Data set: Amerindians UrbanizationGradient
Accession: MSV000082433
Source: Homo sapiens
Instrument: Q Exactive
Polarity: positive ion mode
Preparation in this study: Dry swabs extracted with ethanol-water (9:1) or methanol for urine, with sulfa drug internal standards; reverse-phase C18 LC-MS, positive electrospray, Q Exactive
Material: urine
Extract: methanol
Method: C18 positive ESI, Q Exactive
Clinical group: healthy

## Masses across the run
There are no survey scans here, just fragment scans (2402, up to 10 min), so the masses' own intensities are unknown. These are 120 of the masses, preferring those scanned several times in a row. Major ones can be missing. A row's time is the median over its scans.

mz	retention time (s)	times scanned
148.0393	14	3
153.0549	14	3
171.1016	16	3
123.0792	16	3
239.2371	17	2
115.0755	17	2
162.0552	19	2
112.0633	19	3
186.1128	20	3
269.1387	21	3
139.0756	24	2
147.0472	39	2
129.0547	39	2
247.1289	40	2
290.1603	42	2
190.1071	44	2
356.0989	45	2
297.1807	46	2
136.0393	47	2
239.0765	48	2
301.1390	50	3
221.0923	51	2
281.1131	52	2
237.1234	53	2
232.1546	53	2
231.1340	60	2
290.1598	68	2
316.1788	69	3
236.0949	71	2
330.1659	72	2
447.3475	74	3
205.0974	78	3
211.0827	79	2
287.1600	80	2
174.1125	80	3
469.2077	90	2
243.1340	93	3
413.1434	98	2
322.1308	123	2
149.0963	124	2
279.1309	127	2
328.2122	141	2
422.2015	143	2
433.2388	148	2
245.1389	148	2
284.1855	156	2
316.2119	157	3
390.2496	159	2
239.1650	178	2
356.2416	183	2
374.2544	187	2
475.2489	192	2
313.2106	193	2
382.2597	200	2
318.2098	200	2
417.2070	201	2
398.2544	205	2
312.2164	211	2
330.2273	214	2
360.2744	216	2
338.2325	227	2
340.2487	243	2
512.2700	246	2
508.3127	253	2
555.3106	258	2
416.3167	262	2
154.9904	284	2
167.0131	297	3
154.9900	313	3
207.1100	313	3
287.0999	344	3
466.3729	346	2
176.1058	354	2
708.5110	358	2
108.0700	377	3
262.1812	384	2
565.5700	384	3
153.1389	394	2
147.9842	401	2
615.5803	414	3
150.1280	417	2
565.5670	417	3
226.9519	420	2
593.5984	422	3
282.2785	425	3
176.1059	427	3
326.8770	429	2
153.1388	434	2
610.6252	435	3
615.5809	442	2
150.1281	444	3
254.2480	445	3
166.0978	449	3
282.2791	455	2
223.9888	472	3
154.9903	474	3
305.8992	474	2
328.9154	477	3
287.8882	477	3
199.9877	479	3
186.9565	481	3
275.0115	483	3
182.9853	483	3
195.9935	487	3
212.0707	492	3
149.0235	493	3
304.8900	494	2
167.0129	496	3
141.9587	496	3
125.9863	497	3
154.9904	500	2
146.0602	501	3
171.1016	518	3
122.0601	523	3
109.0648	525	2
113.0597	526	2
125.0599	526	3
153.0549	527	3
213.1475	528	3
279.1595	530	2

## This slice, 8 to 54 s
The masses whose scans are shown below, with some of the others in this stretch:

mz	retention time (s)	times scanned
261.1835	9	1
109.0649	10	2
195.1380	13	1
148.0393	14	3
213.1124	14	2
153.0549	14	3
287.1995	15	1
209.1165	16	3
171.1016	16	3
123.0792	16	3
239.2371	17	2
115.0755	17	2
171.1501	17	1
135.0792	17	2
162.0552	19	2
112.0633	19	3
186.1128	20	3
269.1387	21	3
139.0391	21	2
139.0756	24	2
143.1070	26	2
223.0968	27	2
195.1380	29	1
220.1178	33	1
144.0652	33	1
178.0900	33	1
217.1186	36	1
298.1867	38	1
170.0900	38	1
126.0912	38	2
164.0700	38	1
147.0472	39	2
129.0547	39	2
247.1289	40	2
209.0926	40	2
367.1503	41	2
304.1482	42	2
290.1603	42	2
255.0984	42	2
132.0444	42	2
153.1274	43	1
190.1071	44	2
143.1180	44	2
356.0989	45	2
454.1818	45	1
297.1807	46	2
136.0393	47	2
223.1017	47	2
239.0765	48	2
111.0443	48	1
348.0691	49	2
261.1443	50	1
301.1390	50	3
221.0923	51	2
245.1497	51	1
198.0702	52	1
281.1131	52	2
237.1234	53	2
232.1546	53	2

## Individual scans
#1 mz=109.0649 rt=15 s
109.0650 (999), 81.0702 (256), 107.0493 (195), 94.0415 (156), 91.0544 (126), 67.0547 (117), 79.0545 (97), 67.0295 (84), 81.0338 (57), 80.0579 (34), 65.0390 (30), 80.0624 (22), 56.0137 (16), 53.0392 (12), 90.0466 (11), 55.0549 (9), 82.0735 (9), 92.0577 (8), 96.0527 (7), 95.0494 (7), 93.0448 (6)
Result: The ion is C7H9O+.
Assigned peaks:
  109.0650 C7H9O+ (precursor)
  94.0415 C6H6O+•
  91.0544 C7H7+
  81.0702 C6H9+
  81.0338 C5H5O+
  79.0545 C6H7+
  67.0547 C5H7+
  65.0390 C5H5+
  53.0392 C4H5+

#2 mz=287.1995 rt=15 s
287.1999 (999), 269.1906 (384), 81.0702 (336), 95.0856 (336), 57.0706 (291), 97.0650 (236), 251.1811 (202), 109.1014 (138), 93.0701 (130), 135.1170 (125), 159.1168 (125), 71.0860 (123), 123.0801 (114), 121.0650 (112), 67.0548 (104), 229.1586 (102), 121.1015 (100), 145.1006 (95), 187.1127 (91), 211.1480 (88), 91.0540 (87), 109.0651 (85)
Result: The ion is C19H27O2+.
Assigned peaks:
  287.1999 C19H27O2+ (precursor)
  269.1906 C19H25O+
  229.1586 C16H21O+
  211.1480 C16H19+
  187.1127 C13H15O+
  159.1168 C12H15+
  145.1006 C11H13+
  135.1170 C10H15+
  123.0801 C8H11O+
  121.1015 C9H13+
  121.0650 C8H9O+
  109.1014 C8H13+
  109.0651 C7H9O+
  97.0650 C6H9O+
  95.0856 C7H11+
  93.0701 C7H9+
  91.0540 C7H7+
  81.0702 C6H9+
  71.0860 C5H11+
  67.0548 C5H7+
  57.0706 C4H9+

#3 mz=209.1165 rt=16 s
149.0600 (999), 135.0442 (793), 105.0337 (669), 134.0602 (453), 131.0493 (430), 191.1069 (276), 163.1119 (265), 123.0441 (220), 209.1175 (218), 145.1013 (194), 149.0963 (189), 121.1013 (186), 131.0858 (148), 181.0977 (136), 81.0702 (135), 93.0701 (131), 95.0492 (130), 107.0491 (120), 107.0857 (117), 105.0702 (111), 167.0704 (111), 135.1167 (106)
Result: The ion is C12H17O3+.
Assigned peaks:
  209.1175 C12H17O3+ (precursor)
  191.1069 C12H15O2+
  167.0704 C9H11O3+
  163.1119 C11H15O+
  149.0963 C10H13O+
  149.0600 C9H9O2+
  145.1013 C11H13+
  135.1167 C10H15+
  135.0442 C8H7O2+
  131.0858 C10H11+
  131.0493 C9H7O+
  123.0441 C7H7O2+
  121.1013 C9H13+
  107.0857 C8H11+
  107.0491 C7H7O+
  105.0702 C8H9+
  105.0337 C7H5O+
  95.0492 C6H7O+
  93.0701 C7H9+
  81.0702 C6H9+

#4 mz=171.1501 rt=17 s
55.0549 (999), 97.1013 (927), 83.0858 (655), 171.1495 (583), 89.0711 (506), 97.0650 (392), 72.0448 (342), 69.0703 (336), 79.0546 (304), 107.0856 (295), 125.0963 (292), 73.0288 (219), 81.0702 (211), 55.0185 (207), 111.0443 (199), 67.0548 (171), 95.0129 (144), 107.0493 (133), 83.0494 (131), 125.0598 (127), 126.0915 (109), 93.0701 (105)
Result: The ion is C9H19N2O+.
Assigned peaks:
  171.1495 C9H19N2O+ (precursor)
  126.0915 C7H12NO+
  125.0963 C8H13O+
  107.0856 C8H11+
  97.1013 C7H13+
  97.0650 C6H9O+
  93.0701 C7H9+
  89.0711 C3H9N2O+
  83.0858 C6H11+
  83.0494 C5H7O+
  81.0702 C6H9+
  79.0546 C6H7+
  72.0448 C3H6NO+
  69.0703 C5H9+
  67.0548 C5H7+
  55.0549 C4H7+
  55.0185 C3H3O+

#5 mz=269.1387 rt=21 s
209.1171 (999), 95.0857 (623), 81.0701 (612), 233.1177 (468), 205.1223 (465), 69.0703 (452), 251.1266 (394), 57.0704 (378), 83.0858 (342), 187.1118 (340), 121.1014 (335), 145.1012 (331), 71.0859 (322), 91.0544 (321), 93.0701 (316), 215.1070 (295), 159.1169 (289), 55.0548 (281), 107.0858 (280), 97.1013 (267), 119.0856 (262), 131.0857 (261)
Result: The ion is C14H21O5+.
Assigned peaks:
  233.1177 C14H17O3+
  215.1070 C14H15O2+
  209.1171 C12H17O3+
  205.1223 C13H17O2+
  187.1118 C13H15O+
  159.1169 C12H15+
  145.1012 C11H13+
  131.0857 C10H11+
  121.1014 C9H13+
  119.0856 C9H11+
  107.0858 C8H11+
  97.1013 C7H13+
  95.0857 C7H11+
  93.0701 C7H9+
  91.0544 C7H7+
  83.0858 C6H11+
  81.0701 C6H9+
  71.0859 C5H11+
  69.0703 C5H9+
  57.0704 C4H9+
  55.0548 C4H7+

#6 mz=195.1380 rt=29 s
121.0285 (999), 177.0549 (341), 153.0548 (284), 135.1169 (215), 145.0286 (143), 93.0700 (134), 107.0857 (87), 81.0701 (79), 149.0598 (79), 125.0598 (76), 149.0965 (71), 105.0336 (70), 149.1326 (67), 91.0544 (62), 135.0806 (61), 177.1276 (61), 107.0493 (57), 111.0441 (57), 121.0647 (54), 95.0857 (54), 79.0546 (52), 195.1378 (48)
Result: The ion is C12H19O2+. Much of the strong signal is not assigned to this ion.

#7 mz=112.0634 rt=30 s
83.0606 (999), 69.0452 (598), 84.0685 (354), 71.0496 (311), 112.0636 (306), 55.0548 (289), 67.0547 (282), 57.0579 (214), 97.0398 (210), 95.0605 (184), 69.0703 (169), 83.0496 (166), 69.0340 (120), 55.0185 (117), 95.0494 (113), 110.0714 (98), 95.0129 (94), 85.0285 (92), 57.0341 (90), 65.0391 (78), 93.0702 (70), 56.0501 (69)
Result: Mass differences fit CO to 84.0685. By mass alone: 97.0398 C4H5N2O+, 95.0605 C5H7N2+, 83.0606 C4H7N2+, 83.0496 C5H7O+, 71.0496 C4H7O+, 69.0452 C3H5N2+, 69.0340 C4H5O+, 67.0547 C5H7+, 65.0391 C5H5+, 57.0341 C3H5O+, 56.0501 C3H6N+, 55.0548 C4H7+, 55.0185 C3H3O+.

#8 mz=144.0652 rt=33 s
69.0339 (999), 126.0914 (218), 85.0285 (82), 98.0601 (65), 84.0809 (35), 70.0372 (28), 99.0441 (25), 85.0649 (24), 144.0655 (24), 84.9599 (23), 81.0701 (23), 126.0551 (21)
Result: The ion is C6H10NO3+.
Assigned peaks:
  144.0655 C6H10NO3+ (precursor)
  98.0601 C5H8NO+
  85.0285 C4H5O2+
  69.0339 C4H5O+

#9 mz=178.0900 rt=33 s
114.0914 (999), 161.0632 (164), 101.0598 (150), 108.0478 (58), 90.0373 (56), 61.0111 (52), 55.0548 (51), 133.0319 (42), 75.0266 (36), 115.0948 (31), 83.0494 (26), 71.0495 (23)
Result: The ion is C7H16NO2S+.
Assigned peaks:
  161.0632 C7H13O2S+
  133.0319 C5H9O2S+
  114.0914 C6H12NO+
  108.0478 C3H10NOS+
  101.0598 C5H9O2+
  90.0373 C3H8NS+
  61.0111 C2H5S+
  55.0548 C4H7+

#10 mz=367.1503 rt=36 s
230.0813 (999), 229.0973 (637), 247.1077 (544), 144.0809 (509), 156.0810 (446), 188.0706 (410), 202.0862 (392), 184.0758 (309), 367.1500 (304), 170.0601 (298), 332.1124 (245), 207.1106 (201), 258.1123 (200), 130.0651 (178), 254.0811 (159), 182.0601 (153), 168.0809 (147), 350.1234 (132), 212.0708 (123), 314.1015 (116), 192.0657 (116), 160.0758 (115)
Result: Mass differences fit NH3 to 350.1234, H2O + NH3 to 332.1124. Tentative formulas, best first: C17H23N2O7+ 0.88. If right, neutral C17H22N2O7, [M+H]+. Assuming C17H23N2O7+: assigned ions: 350.1234 C17H20NO7+, 332.1124 C17H18NO6+, 314.1015 C17H16NO5+, 258.1123 C15H16NO3+, 254.0811 C15H12NO3+, 247.1077 C13H15N2O3+, 230.0813 C13H12NO3+, 229.0973 C13H13N2O2+, 202.0862 C12H12NO2+, 192.0657 C10H10NO3+, 188.0706 C11H10NO2+, 184.0758 C12H10NO+, 182.0601 C12H8NO+, 170.0601 C11H8NO+, 168.0809 C12H10N+, 160.0758 C10H10NO+, 156.0810 C11H10N+, 144.0809 C10H10N+, 130.0651 C9H8N+.

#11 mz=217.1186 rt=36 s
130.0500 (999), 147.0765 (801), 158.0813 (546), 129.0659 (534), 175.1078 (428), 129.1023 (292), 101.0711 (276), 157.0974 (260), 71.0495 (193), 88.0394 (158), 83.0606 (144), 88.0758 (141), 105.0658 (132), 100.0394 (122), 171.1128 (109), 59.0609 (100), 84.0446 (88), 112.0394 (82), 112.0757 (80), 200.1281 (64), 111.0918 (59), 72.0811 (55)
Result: C9H17N2O4+; most likely C9H16N2O4 as [M+H]+. No structure assigned.
Assigned peaks:
  175.1078 C7H15N2O3+
  171.1128 C8H15N2O2+
  158.0813 C7H12NO3+
  157.0974 C7H13N2O2+
  147.0765 C5H11N2O3+
  130.0500 C5H8NO3+
  129.1023 C6H13N2O+
  129.0659 C5H9N2O2+
  112.0757 C6H10NO+
  112.0394 C5H6NO2+
  111.0918 C6H11N2+
  105.0658 C3H9N2O2+
  101.0711 C4H9N2O+
  100.0394 C4H6NO2+
  88.0758 C4H10NO+
  88.0394 C3H6NO2+
  84.0446 C4H6NO+
  83.0606 C4H7N2+
  72.0811 C4H10N+
  71.0495 C4H7O+
  59.0609 C2H7N2+

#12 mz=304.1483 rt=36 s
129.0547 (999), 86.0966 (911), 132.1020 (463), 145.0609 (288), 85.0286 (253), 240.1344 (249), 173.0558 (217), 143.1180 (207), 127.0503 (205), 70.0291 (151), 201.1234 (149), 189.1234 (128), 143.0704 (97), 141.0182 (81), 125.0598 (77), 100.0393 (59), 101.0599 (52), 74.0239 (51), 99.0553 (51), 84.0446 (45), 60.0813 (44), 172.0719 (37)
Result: By mass alone: 101.0599 C5H9O2+, 100.0393 C4H6NO2+, 99.0553 C4H7N2O+, 86.0966 C5H12N+, 85.0286 C4H5O2+, 74.0239 C2H4NO2+, 70.0291 C3H4NO+.

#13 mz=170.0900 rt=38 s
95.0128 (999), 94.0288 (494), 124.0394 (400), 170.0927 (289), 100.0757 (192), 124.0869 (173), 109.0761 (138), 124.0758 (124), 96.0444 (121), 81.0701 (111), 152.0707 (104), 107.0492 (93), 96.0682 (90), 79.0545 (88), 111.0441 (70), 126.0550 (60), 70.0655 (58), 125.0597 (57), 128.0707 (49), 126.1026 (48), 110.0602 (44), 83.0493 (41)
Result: C7H12N3O2+; most likely C7H11N3O2 as [M+H]+. No structure assigned.
Assigned peaks:
  170.0927 C7H12N3O2+ (precursor)
  128.0707 C6H10NO2+
  126.1026 C6H12N3+
  126.0550 C6H8NO2+
  124.0869 C6H10N3+
  124.0394 C6H6NO2+
  111.0441 C6H7O2+
  110.0602 C6H8NO+
  109.0761 C6H9N2+
  100.0757 C5H10NO+
  96.0444 C5H6NO+
  95.0128 C5H3O2+
  94.0288 C5H4NO+
  83.0493 C5H7O+
  81.0701 C6H9+
  79.0545 C6H7+
  70.0655 C4H8N+

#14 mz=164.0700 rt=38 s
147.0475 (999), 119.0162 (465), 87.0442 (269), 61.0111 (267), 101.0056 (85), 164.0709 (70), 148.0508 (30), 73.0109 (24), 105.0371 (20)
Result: Ion formula probably C9H10NO2+. A better scan would help confirm this. Much of the strong signal is not assigned to this ion.

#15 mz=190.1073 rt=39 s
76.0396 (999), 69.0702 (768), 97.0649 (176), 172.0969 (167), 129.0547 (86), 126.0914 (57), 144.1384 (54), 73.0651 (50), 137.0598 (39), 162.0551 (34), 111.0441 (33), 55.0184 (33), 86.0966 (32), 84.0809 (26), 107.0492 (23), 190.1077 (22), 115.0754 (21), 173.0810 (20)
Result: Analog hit: 3-hydroxynonanoyl glycine | CCCCCCC(O)CC(=O)NCC(=O)O | [M+H]+ | delta -42.0470 | -C3H6. 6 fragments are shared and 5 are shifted. That gives C8H15NO4 ([M+H]+). Treat the relationship as a lead only.
Assigned peaks:
  190.1077 C8H16NO4+ (precursor)
  172.0969 C8H14NO3+
  126.0914 C7H12NO+
  97.0649 C6H9O+
  76.0396 C2H6NO2+
  69.0702 C5H9+
  55.0184 C3H3O+

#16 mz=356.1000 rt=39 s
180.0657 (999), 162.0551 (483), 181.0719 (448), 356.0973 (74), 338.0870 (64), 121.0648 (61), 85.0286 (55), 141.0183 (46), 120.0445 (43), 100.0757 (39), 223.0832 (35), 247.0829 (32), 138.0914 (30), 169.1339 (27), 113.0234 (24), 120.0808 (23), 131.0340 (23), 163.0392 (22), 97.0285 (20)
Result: C15H18NO9+; most likely C15H17NO9 as [M+H]+. No structure assigned.
Assigned peaks:
  356.0973 C15H18NO9+ (precursor)
  338.0870 C15H16NO8+
  180.0657 C9H10NO3+
  162.0551 C9H8NO2+
  141.0183 C6H5O4+
  121.0648 C8H9O+
  120.0445 C7H6NO+
  85.0286 C4H5O2+

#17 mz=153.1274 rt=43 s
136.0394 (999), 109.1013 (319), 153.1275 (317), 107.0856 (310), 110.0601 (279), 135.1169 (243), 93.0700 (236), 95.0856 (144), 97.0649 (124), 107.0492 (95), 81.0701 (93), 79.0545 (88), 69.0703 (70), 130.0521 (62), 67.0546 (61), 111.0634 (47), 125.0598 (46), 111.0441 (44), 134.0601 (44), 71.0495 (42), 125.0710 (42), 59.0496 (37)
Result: The ion is C10H17O+.
Ranked candidates for C10H16O [M+H]+:
  dihydrocarvone, C=C(C)C1CCC(C)C(=O)C1, p=0.09
  Isopulegone, C=C(C)C1CCC(C)CC1=O, p=0.08
  alpha-Campholenal, CC1=CCC(CC=O)C1(C)C, p=0.05
  none of these, p=0.78
Assigned peaks:
  153.1275 C10H17O+ (precursor)
  135.1169 C10H15+
  109.1013 C8H13+
  107.0856 C8H11+
  97.0649 C6H9O+
  95.0856 C7H11+
  93.0700 C7H9+
  81.0701 C6H9+
  79.0545 C6H7+
  71.0495 C4H7O+
  69.0703 C5H9+
  67.0546 C5H7+

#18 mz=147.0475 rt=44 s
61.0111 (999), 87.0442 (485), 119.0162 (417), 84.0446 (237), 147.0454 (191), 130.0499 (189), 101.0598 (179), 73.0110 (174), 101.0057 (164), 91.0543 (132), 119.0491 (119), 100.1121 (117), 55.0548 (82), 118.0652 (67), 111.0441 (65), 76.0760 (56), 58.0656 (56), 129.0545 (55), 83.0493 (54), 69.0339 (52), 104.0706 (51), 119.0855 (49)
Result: Ion formula probably C6H11O2S+. A better scan would help confirm this.
Assigned peaks:
  119.0162 C4H7O2S+
  111.0441 C6H7O2+
  101.0598 C5H9O2+
  101.0057 C4H5OS+
  87.0442 C4H7O2+
  83.0493 C5H7O+
  73.0110 C3H5S+
  69.0339 C4H5O+
  61.0111 C2H5S+
  55.0548 C4H7+

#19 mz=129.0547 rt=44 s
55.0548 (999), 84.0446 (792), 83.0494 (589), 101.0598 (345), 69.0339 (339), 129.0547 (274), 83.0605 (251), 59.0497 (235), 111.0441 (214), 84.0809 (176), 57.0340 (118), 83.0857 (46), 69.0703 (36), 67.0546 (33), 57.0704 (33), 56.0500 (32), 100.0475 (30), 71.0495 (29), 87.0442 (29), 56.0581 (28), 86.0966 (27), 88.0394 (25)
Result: Mass differences fit CO to 101.0598, CH2O2 to 83.0494, C2H4O2 to 69.0339, C2H2O3 to 55.0548. By mass alone: 84.0446 C4H6NO+, 83.0605 C4H7N2+, 83.0494 C5H7O+, 69.0339 C4H5O+, 59.0497 C3H7O+, 57.0340 C3H5O+, 55.0548 C4H7+.

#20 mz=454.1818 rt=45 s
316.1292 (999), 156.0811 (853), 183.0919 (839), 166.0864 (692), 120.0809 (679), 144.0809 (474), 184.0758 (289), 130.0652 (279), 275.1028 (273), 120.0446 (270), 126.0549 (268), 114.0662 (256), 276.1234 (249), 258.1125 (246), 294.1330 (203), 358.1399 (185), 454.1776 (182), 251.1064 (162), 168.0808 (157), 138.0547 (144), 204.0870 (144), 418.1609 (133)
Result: C20H28N3O9+; most likely C20H27N3O9 as [M+H]+. No structure assigned.
Assigned peaks:
  454.1776 C20H28N3O9+ (precursor)
  418.1609 C20H24N3O7+
  358.1399 C18H20N3O5+
  316.1292 C16H18N3O4+
  294.1330 C15H20NO5+
  276.1234 C15H18NO4+
  275.1028 C14H15N2O4+
  258.1125 C15H16NO3+
  251.1064 C17H15O2+
  204.0870 C8H14NO5+
  184.0758 C12H10NO+
  183.0919 C12H11N2+
  168.0808 C12H10N+
  166.0864 C9H12NO2+
  156.0811 C11H10N+
  144.0809 C10H10N+
  138.0547 C7H8NO2+
  130.0652 C9H8N+
  126.0549 C6H8NO2+
  120.0809 C8H10N+
  120.0446 C7H6NO+
  114.0662 C4H8N3O+

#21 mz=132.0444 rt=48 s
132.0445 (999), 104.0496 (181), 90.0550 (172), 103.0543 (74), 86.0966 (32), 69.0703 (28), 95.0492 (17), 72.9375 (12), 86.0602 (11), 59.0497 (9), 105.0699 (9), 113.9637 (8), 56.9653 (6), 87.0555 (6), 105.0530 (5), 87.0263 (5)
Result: The ion is C8H6NO+. This ion alone may not settle the call.

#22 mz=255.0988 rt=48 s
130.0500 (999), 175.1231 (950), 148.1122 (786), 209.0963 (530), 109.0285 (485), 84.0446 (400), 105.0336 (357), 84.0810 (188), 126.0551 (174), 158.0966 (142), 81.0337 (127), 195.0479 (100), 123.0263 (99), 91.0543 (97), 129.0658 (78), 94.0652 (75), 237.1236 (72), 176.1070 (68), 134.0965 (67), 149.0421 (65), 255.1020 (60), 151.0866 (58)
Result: Ion formula probably C11H15N2O5+. A better scan would help confirm this.
Assigned peaks:
  151.0866 C8H11N2O+
  148.1122 C10H14N+
  134.0965 C9H12N+
  130.0500 C5H8NO3+
  129.0658 C5H9N2O2+
  126.0551 C6H8NO2+
  109.0285 C6H5O2+
  105.0336 C7H5O+
  94.0652 C6H8N+
  91.0543 C7H7+
  84.0810 C5H10N+
  84.0446 C4H6NO+
  81.0337 C5H5O+

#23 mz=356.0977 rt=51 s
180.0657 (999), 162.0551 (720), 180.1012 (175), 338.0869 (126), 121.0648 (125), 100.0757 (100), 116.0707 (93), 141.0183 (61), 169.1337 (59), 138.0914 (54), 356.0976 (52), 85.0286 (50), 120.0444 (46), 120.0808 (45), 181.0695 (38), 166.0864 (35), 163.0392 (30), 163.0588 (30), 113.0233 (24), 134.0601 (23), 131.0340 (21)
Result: The ion is C15H18NO9+. Likely class: Organooxygen compounds.
Assigned peaks:
  356.0976 C15H18NO9+ (precursor)
  338.0869 C15H16NO8+
  180.1012 C10H14NO2+
  180.0657 C9H10NO3+
  162.0551 C9H8NO2+
  141.0183 C6H5O4+
  138.0914 C8H12NO+
  121.0648 C8H9O+
  120.0808 C8H10N+
  120.0444 C7H6NO+
  116.0707 C5H10NO2+
  100.0757 C5H10NO+
  85.0286 C4H5O2+

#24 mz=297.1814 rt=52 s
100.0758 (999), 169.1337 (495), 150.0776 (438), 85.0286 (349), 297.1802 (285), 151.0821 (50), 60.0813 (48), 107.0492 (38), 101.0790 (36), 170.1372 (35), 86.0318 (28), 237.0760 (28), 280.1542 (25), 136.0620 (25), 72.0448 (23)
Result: Ion formula probably C15H25N2O4+. A better scan would help confirm this.
Assigned peaks:
  297.1802 C15H25N2O4+ (precursor)
  169.1337 C9H17N2O+
  100.0758 C5H10NO+
  85.0286 C4H5O2+
  60.0813 C3H10N+

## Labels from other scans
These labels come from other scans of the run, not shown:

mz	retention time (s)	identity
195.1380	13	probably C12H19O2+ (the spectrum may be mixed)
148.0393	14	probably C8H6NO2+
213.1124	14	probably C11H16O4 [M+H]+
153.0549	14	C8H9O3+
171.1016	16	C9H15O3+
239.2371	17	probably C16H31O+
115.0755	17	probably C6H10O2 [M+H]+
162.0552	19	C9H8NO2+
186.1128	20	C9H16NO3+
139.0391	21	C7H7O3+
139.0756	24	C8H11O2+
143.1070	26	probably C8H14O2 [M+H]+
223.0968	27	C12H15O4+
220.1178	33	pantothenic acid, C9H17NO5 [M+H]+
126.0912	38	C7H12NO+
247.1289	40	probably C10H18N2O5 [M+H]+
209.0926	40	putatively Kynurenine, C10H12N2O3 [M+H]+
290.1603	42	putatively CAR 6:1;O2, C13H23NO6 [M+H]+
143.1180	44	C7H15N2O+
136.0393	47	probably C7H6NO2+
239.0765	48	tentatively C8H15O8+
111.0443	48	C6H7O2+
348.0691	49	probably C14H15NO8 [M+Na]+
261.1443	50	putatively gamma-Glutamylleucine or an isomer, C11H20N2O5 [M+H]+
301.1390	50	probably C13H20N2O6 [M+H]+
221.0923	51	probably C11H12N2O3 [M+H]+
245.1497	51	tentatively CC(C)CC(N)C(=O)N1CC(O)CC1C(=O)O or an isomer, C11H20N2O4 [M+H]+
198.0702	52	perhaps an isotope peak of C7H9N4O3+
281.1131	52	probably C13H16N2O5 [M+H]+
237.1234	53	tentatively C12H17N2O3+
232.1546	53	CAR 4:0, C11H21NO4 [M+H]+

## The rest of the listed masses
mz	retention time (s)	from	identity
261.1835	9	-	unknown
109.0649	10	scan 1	C7H9O+
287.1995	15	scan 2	C19H27O2+
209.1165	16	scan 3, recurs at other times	C12H17O3+ (perhaps background, or a peak's tail)
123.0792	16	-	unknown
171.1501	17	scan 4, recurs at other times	C9H19N2O+ (perhaps background, or a peak's tail)
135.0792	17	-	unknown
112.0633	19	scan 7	unknown
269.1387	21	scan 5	C14H21O5+
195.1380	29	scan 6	probably C12H19O2+ (the spectrum may be mixed)
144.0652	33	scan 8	C6H10NO3+
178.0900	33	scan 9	C7H16NO2S+
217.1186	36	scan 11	probably C9H16N2O4 [M+H]+
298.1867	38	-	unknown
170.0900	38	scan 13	probably C7H11N3O2 [M+H]+
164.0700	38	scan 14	tentatively C9H10NO2+ (the spectrum may be mixed)
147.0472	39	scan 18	tentatively C6H11O2S+
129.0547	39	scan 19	unknown
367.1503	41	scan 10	unknown
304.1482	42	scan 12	unknown
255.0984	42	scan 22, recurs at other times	tentatively C11H15N2O5+ (perhaps background, or a peak's tail)
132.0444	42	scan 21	probably C8H6NO+
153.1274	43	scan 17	C10H17O+
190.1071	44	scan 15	probably C8H15NO4 [M+H]+
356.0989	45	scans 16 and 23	probably C15H17NO9 [M+H]+
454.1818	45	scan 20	probably C20H27N3O9 [M+H]+
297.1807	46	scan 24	tentatively C15H25N2O4+
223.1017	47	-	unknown